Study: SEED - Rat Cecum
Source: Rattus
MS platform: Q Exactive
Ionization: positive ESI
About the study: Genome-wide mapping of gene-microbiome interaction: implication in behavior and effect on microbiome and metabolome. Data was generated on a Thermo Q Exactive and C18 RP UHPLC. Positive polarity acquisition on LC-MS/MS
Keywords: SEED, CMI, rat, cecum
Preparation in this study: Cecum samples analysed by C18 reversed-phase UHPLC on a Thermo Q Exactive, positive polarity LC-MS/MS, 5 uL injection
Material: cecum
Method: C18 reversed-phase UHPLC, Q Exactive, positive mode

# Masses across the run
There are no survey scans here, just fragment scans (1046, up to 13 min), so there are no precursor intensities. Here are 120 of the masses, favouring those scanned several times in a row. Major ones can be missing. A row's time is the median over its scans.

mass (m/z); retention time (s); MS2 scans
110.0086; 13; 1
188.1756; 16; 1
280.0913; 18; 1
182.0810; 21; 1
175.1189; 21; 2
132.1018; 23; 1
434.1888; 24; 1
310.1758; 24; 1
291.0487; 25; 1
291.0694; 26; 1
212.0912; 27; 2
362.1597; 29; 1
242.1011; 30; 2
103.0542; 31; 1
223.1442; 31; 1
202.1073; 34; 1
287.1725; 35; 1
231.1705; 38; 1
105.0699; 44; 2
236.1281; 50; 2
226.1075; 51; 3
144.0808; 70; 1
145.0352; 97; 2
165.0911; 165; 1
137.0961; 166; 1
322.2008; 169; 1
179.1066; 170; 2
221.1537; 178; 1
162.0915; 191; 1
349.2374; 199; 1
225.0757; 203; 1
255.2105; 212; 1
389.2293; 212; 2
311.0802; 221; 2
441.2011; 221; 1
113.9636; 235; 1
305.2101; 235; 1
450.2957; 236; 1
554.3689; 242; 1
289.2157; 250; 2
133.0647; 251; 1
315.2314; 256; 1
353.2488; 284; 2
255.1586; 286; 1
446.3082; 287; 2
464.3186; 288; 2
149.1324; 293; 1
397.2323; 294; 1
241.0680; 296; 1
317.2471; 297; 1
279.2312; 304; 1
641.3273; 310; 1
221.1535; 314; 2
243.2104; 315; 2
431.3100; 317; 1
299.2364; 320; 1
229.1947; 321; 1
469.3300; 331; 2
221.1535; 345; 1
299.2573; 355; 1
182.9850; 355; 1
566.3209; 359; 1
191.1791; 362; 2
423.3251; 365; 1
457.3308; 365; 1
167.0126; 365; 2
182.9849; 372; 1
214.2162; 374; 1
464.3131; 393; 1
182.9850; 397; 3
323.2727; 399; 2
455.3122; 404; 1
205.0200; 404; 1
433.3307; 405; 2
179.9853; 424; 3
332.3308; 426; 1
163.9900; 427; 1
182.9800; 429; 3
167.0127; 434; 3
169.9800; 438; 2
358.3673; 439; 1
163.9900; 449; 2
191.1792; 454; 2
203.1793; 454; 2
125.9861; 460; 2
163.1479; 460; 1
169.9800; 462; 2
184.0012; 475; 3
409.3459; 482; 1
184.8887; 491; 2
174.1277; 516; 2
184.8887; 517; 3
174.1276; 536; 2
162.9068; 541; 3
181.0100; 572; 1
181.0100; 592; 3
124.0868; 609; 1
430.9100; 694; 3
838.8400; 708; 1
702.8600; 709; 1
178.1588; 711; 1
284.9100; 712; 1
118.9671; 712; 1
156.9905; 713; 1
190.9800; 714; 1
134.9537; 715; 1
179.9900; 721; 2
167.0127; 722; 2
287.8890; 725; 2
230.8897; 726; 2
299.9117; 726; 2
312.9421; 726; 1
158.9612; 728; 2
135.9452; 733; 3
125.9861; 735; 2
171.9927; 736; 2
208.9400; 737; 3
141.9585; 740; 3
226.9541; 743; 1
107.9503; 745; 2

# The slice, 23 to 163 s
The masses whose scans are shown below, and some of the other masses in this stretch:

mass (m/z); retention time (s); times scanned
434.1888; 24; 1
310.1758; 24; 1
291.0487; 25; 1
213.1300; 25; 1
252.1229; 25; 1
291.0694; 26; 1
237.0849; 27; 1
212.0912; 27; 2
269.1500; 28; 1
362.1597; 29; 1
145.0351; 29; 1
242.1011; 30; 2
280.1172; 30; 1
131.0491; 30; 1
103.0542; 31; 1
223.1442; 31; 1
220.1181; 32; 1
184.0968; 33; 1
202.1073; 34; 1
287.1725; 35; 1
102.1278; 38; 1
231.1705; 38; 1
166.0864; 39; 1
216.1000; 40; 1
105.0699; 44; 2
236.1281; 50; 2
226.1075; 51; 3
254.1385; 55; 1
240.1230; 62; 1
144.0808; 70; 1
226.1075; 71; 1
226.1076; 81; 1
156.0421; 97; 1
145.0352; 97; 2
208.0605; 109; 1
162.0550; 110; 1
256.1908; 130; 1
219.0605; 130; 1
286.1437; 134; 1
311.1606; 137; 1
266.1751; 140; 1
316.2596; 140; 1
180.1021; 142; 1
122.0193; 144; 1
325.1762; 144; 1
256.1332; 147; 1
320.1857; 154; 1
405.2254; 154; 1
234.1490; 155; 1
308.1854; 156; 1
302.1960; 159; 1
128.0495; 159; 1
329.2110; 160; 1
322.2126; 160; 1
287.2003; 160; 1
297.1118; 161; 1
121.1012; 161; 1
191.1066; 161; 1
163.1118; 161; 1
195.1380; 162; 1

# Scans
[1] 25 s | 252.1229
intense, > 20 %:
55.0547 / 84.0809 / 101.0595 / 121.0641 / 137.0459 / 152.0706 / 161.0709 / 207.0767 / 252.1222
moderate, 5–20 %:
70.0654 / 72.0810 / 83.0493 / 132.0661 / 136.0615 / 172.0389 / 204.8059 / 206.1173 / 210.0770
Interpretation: Ion formula C13H18NO4+; adduct and structure open.
Annotated peaks:
- 252.1222 precursor
- 206.1173 C12H16NO2+
- 172.0389 C10H6NO2+
- 152.0706 C8H10NO2+
- 132.0661 C5H10NO3+
- 121.0641 C8H9O+
- 101.0595 C5H9O2+
- 84.0809 C5H10N+
- 83.0493 C5H7O+
- 72.0810 C4H10N+
- 70.0654 C4H8N+
- 55.0547 C4H7+

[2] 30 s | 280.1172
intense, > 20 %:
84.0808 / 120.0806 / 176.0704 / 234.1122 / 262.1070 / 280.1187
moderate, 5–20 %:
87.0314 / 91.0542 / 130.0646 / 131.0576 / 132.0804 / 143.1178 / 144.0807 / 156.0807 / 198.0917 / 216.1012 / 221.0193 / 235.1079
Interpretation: Ion formula C14H18NO5+; adduct and structure open.
Annotated peaks:
- 280.1187 precursor
- 262.1070 C14H16NO4+
- 234.1122 C13H16NO3+
- 216.1012 C13H14NO2+
- 198.0917 C13H12NO+
- 176.0704 C10H10NO2+
- 156.0807 C11H10N+
- 144.0807 C10H10N+
- 132.0804 C9H10N+
- 130.0646 C9H8N+
- 120.0806 C8H10N+
- 91.0542 C7H7+
- 84.0808 C5H10N+

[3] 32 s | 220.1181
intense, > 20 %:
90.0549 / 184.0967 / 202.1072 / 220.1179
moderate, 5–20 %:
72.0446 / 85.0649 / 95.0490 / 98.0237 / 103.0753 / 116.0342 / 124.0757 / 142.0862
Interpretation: Neutral formula C9H17NO5 ([M+H]+); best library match pantothenic acid, SMILES CC(C)(CO)C(O)C(=O)NCCC(=O)O. Belongs to Organooxygen compounds.
Annotated peaks:
- 220.1179 precursor
- 202.1072 C9H16NO4+
- 184.0967 C9H14NO3+
- 142.0862 C7H12NO2+
- 124.0757 C7H10NO+
- 116.0342 C4H6NO3+ (*C(=O)NCCC(=O)O)
- 103.0753 C5H11O2+ (*C(O)C(C)(C)CO)
- 98.0237 C4H4NO2+
- 95.0490 C6H7O+
- 90.0549 C3H8NO2+
- 85.0649 C5H9O+
- 72.0446 C3H6NO+

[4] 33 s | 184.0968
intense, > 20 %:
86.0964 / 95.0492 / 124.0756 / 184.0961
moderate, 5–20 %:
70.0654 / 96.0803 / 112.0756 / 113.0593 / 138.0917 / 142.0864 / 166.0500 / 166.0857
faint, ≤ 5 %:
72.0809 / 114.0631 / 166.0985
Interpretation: Elutes with scan 3, and the two masses fit one molecule, C9H17NO5, as [M+H]+ there and [M+H-2H2O]+ here. That would make the ion C9H14NO3+.
Annotated peaks:
- 184.0961 precursor
- 166.0857 C9H12NO2+
- 142.0864 C7H12NO2+
- 138.0917 C8H12NO+
- 124.0756 C7H10NO+
- 113.0593 C6H9O2+
- 112.0756 C6H10NO+
- 96.0803 C6H10N+
- 95.0492 C6H7O+
- 86.0964 C5H12N+
- 72.0809 C4H10N+
- 70.0654 C4H8N+

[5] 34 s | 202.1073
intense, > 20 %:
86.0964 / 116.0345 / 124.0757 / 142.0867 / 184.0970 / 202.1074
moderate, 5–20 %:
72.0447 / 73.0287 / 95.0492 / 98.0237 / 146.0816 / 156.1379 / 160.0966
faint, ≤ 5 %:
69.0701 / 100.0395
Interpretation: Elutes with scan 3, and the two masses fit one molecule, C9H17NO5, as [M+H]+ there and [M+H-H2O]+ here. The ion is then C9H16NO4+.
Annotated peaks:
- 202.1074 precursor
- 184.0970 C9H14NO3+
- 160.0966 C7H14NO3+
- 146.0816 C6H12NO3+
- 142.0867 C7H12NO2+
- 124.0757 C7H10NO+
- 116.0345 C4H6NO3+
- 100.0395 C4H6NO2+
- 98.0237 C4H4NO2+
- 95.0492 C6H7O+
- 86.0964 C5H12N+
- 73.0287 C3H5O2+
- 72.0447 C3H6NO+
- 69.0701 C5H9+

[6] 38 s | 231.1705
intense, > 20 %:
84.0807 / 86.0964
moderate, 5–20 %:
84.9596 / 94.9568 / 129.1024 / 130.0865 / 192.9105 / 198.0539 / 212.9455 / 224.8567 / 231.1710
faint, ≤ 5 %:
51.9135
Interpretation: Ion C11H23N2O3+, likely [M+H]+ of C11H22N2O3; structure open. Class: Carboxylic acids and derivatives.
Annotated peaks:
- 231.1710 precursor
- 130.0865 C6H12NO2+
- 129.1024 C6H13N2O+
- 86.0964 C5H12N+
- 84.0807 C5H10N+

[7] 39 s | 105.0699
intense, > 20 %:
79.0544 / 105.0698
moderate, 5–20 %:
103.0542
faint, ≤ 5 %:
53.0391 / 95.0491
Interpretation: Ion formula C8H9+; adduct and structure open.
Annotated peaks:
- 105.0698 precursor
- 79.0544 C6H7+
- 53.0391 C4H5+

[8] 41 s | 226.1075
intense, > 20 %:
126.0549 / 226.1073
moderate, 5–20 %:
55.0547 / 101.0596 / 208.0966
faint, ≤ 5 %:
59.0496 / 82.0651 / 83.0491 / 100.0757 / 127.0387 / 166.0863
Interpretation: Ion C11H16NO4+, likely [M+H]+ of C11H15NO4; structure open.
Annotated peaks:
- 226.1073 precursor
- 208.0966 C11H14NO3+
- 166.0863 C9H12NO2+
- 127.0387 C6H7O3+
- 126.0549 C6H8NO2+
- 101.0596 C5H9O2+
- 100.0757 C5H10NO+
- 83.0491 C5H7O+
- 82.0651 C5H8N+
- 59.0496 C3H7O+
- 55.0547 C4H7+
Ranked candidates for C11H15NO4 [M+H]+:
- 5-(3-hydroxy-2-methyl-4-oxo-1-pyridinyl)pentanoic acid, Cc1c(O)c(=O)ccn1CCCCC(=O)O, p=0.17
- Cc1cc(O)cc(=O)n1CCCCC(=O)O (in silico), p=0.06
- none of these, p=0.77

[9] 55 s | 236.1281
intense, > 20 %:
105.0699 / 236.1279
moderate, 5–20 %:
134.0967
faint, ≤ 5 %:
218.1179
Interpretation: Ion formula C13H18NO3+; adduct and structure open.
Annotated peaks:
- 236.1279 precursor
- 218.1179 C13H16NO2+
- 134.0967 C9H12N+
- 105.0699 C8H9+

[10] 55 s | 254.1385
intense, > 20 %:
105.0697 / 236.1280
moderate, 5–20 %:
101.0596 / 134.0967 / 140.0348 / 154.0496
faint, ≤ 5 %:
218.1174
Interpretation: Ion C13H20NO4+, likely [M+H]+ of C13H19NO4; structure open. Class: Benzene and substituted derivatives.
Annotated peaks:
- 236.1280 C13H18NO3+
- 218.1174 C13H16NO2+
- 154.0496 C7H8NO3+
- 140.0348 C6H6NO3+
- 134.0967 C9H12N+
- 105.0697 C8H9+
- 101.0596 C5H9O2+

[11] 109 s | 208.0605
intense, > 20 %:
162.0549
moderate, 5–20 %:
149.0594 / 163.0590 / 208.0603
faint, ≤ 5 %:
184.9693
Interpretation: Ion C10H10NO4+, likely [M+H]+ of C10H9NO4; structure open.
Annotated peaks:
- 208.0603 precursor
- 162.0549 C9H8NO2+
- 149.0594 C9H9O2+

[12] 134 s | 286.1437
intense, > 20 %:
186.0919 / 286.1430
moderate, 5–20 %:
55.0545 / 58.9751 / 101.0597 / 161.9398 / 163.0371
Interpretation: Ion formula C17H20NO3+; adduct and structure open.
Annotated peaks:
- 286.1430 precursor
- 186.0919 C12H12NO+
- 101.0597 C5H9O2+
- 55.0545 C4H7+

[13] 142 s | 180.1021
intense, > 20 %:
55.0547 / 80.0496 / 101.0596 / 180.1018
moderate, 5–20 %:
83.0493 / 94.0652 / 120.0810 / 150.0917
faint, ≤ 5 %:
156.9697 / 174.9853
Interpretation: Ion formula C10H14NO2+; adduct and structure open.
Annotated peaks:
- 180.1018 precursor
- 150.0917 C9H12NO+
- 120.0810 C8H10N+
- 101.0596 C5H9O2+
- 94.0652 C6H8N+
- 83.0493 C5H7O+
- 80.0496 C5H6N+
- 55.0547 C4H7+
Ranked candidates for C10H14NO2 [M]+:
- carboxybutylpyridinium, O=C(O)CCCC[n+]1ccccc1, p=0.29
- none of these, p=0.71

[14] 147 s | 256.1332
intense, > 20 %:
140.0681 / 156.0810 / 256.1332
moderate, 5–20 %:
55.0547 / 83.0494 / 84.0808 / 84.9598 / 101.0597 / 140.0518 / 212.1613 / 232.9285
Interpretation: Ion C16H18NO2+, likely [M]+ of C16H18NO2; structure open. Class: Pyridines and derivatives.
Annotated peaks:
- 256.1332 precursor
- 156.0810 C11H10N+
- 101.0597 C5H9O2+
- 84.0808 C5H10N+
- 83.0494 C5H7O+
- 55.0547 C4H7+
Ranked candidates for C16H18NO2 [M]+:
- O=C(O)CCCC[n+]1ccc(-c2ccccc2)cc1 (in silico), p=0.18
- O=C(O)CCCC[n+]1cccc(-c2ccccc2)c1 (in silico), p=0.03
- none of these, p=0.79

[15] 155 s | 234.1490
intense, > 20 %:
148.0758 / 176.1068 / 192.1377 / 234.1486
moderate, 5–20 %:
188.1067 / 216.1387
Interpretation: Ion formula C14H20NO2+; adduct and structure open.
Annotated peaks:
- 234.1486 precursor
- 216.1387 C14H18NO+
- 192.1377 C12H18NO+
- 188.1067 C12H14NO+
- 176.1068 C11H14NO+
- 148.0758 C9H10NO+

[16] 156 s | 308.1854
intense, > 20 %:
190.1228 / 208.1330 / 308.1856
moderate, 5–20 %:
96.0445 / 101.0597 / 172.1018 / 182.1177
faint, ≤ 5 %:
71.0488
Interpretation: Ion formula C17H26NO4+; adduct and structure open.
Annotated peaks:
- 308.1856 precursor
- 208.1330 C12H18NO2+
- 190.1228 C12H16NO+
- 182.1177 C10H16NO2+
- 101.0597 C5H9O2+
- 96.0445 C5H6NO+
- 71.0488 C4H7O+

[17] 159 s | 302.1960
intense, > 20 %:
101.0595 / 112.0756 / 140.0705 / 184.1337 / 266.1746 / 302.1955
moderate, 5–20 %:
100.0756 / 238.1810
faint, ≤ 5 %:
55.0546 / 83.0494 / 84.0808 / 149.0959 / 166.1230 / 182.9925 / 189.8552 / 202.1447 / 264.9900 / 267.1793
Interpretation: Ion C15H28NO5+, likely [M+H]+ of C15H27NO5; structure open. Class: Fatty Acyls.
Annotated peaks:
- 302.1955 precursor
- 266.1746 C15H24NO3+
- 202.1447 C10H20NO3+
- 184.1337 C10H18NO2+
- 166.1230 C10H16NO+
- 149.0959 C10H13O+
- 140.0705 C7H10NO2+
- 112.0756 C6H10NO+
- 101.0595 C5H9O2+
- 100.0756 C5H10NO+
- 84.0808 C5H10N+
- 83.0494 C5H7O+
- 55.0546 C4H7+

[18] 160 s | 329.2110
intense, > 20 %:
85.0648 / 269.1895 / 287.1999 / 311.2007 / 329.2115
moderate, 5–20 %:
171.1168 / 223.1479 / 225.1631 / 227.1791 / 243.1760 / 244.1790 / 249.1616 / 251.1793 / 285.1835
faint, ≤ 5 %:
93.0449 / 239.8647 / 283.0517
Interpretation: Ion formula C21H29O3+; adduct and structure open.
Annotated peaks:
- 329.2115 precursor
- 311.2007 C21H27O2+
- 287.1999 C19H27O2+
- 269.1895 C19H25O+
- 251.1793 C19H23+
- 227.1791 C17H23+
- 225.1631 C17H21+
- 223.1479 C17H19+
- 171.1168 C13H15+
- 85.0648 C5H9O+

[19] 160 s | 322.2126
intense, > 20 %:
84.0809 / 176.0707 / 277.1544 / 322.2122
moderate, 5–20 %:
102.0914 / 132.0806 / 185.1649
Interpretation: Formula only (level 4): C17H27N3O3, [M+H]+.
Annotated peaks:
- 322.2122 precursor
- 277.1544 C15H21N2O3+
- 185.1649 C10H21N2O+
- 176.0707 C10H10NO2+
- 132.0806 C9H10N+
- 102.0914 C5H12NO+
- 84.0809 C5H10N+

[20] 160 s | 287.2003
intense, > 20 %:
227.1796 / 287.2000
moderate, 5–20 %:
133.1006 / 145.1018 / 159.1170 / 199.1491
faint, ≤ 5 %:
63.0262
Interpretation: Ion formula C19H27O2+; adduct and structure open.
Annotated peaks:
- 287.2000 precursor
- 227.1796 C17H23+
- 159.1170 C12H15+
- 145.1018 C11H13+
- 133.1006 C10H13+
Ranked candidates for C19H26O2 [M+H]+:
- CC(=O)OC1CCC2C3CCC4=CCCCC4=C3CCC12, p=0.06
- COC(=O)C1(C)CCCC2(C)c3ccc(C)cc3CCC12, p=0.04
- none of these, p=0.90

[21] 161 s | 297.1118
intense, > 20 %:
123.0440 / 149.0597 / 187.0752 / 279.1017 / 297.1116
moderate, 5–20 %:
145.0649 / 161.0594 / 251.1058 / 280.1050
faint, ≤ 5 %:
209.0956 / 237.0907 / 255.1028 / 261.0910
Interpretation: Ion formula C18H17O4+; adduct and structure open.
Annotated peaks:
- 297.1116 precursor
- 279.1017 C18H15O3+
- 261.0910 C18H13O2+
- 251.1058 C17H15O2+
- 237.0907 C16H13O2+
- 209.0956 C15H13O+
- 187.0752 C12H11O2+
- 161.0594 C10H9O2+
- 149.0597 C9H9O2+
- 145.0649 C10H9O+
- 123.0440 C7H7O2+

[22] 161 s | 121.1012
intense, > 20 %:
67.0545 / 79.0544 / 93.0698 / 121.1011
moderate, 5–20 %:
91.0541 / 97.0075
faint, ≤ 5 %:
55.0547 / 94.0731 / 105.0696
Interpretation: Ion formula C9H13+; adduct and structure open.
Annotated peaks:
- 121.1011 precursor
- 105.0696 C8H9+
- 93.0698 C7H9+
- 91.0541 C7H7+
- 79.0544 C6H7+
- 67.0545 C5H7+
- 55.0547 C4H7+

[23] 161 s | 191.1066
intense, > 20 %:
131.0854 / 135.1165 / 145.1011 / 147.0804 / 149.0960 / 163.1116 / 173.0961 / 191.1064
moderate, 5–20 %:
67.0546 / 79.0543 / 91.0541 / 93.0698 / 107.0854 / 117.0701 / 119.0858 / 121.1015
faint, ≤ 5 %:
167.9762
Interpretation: Ion formula C12H15O2+; adduct and structure open.
Annotated peaks:
- 191.1064 precursor
- 173.0961 C12H13O+
- 163.1116 C11H15O+
- 149.0960 C10H13O+
- 147.0804 C10H11O+
- 145.1011 C11H13+
- 135.1165 C10H15+
- 131.0854 C10H11+
- 121.1015 C9H13+
- 119.0858 C9H11+
- 117.0701 C9H9+
- 107.0854 C8H11+
- 93.0698 C7H9+
- 91.0541 C7H7+
- 79.0543 C6H7+
- 67.0546 C5H7+

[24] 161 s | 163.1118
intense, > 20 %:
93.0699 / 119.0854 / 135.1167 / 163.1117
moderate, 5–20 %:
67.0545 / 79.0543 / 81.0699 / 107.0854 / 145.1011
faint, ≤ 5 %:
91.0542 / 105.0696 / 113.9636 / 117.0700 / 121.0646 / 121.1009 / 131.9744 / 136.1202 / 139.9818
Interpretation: Ion formula C11H15O+; adduct and structure open.
Annotated peaks:
- 163.1117 precursor
- 145.1011 C11H13+
- 135.1167 C10H15+
- 121.1009 C9H13+
- 121.0646 C8H9O+
- 119.0854 C9H11+
- 117.0700 C9H9+
- 107.0854 C8H11+
- 105.0696 C8H9+
- 93.0699 C7H9+
- 91.0542 C7H7+
- 81.0699 C6H9+
- 79.0543 C6H7+
- 67.0545 C5H7+

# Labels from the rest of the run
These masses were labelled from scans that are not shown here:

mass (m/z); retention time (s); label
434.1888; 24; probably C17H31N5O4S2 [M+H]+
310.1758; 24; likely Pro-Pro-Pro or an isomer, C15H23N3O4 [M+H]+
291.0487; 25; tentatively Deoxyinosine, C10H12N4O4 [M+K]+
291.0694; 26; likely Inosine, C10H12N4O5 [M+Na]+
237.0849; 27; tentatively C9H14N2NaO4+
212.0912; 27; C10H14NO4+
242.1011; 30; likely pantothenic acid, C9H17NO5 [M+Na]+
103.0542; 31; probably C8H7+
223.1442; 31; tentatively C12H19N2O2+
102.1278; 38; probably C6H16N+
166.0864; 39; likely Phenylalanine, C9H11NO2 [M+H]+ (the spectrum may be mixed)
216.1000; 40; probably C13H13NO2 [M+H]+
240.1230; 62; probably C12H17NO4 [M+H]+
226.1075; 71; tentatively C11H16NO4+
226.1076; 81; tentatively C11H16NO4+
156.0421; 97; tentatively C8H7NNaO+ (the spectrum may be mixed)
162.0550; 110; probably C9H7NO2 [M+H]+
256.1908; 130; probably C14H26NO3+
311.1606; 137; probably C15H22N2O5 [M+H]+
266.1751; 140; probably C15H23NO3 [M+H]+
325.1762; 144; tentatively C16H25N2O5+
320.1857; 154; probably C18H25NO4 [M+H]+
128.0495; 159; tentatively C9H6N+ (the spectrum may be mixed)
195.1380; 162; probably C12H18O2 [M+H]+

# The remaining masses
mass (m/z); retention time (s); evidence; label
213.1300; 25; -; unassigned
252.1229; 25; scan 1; C13H18NO4+
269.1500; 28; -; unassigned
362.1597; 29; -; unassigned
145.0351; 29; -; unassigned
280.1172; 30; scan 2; C14H18NO5+
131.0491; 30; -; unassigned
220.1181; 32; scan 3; putatively pantothenic acid, C9H17NO5 [M+H]+
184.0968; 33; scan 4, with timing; probably [M+H-2H2O]+ of the molecule that gives 220.1181 (putatively pantothenic acid)
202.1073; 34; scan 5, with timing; probably [M+H-H2O]+ of the molecule that gives 220.1181 (putatively pantothenic acid)
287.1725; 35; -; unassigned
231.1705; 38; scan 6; probably C11H22N2O3 [M+H]+
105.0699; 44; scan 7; C8H9+
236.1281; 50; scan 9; C13H18NO3+
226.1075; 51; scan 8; probably C11H15NO4 [M+H]+
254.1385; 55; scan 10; probably C13H19NO4 [M+H]+
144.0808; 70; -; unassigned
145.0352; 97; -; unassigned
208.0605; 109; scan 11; probably C10H9NO4 [M+H]+
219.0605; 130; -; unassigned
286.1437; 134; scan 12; C17H20NO3+
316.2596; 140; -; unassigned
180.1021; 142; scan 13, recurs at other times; C10H14NO2+ (perhaps background, or a peak's tail)
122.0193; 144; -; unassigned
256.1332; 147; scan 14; probably C16H18NO2 [M]+
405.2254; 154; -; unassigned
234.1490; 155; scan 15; C14H20NO2+
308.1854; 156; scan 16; C17H26NO4+
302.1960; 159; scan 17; probably C15H27NO5 [M+H]+
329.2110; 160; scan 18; C21H29O3+
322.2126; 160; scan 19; probably C17H27N3O3 [M+H]+
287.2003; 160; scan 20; C19H27O2+
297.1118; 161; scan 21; C18H17O4+
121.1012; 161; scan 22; C9H13+
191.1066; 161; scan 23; C12H15O2+
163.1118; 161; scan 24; C11H15O+

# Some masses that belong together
- At 32 s, 3 masses probably come from one molecule, putatively pantothenic acid (C9H17NO5): 220.1181 [M+H]+, 202.1073 [M+H-H2O]+ and 184.0968 [M+H-2H2O]+.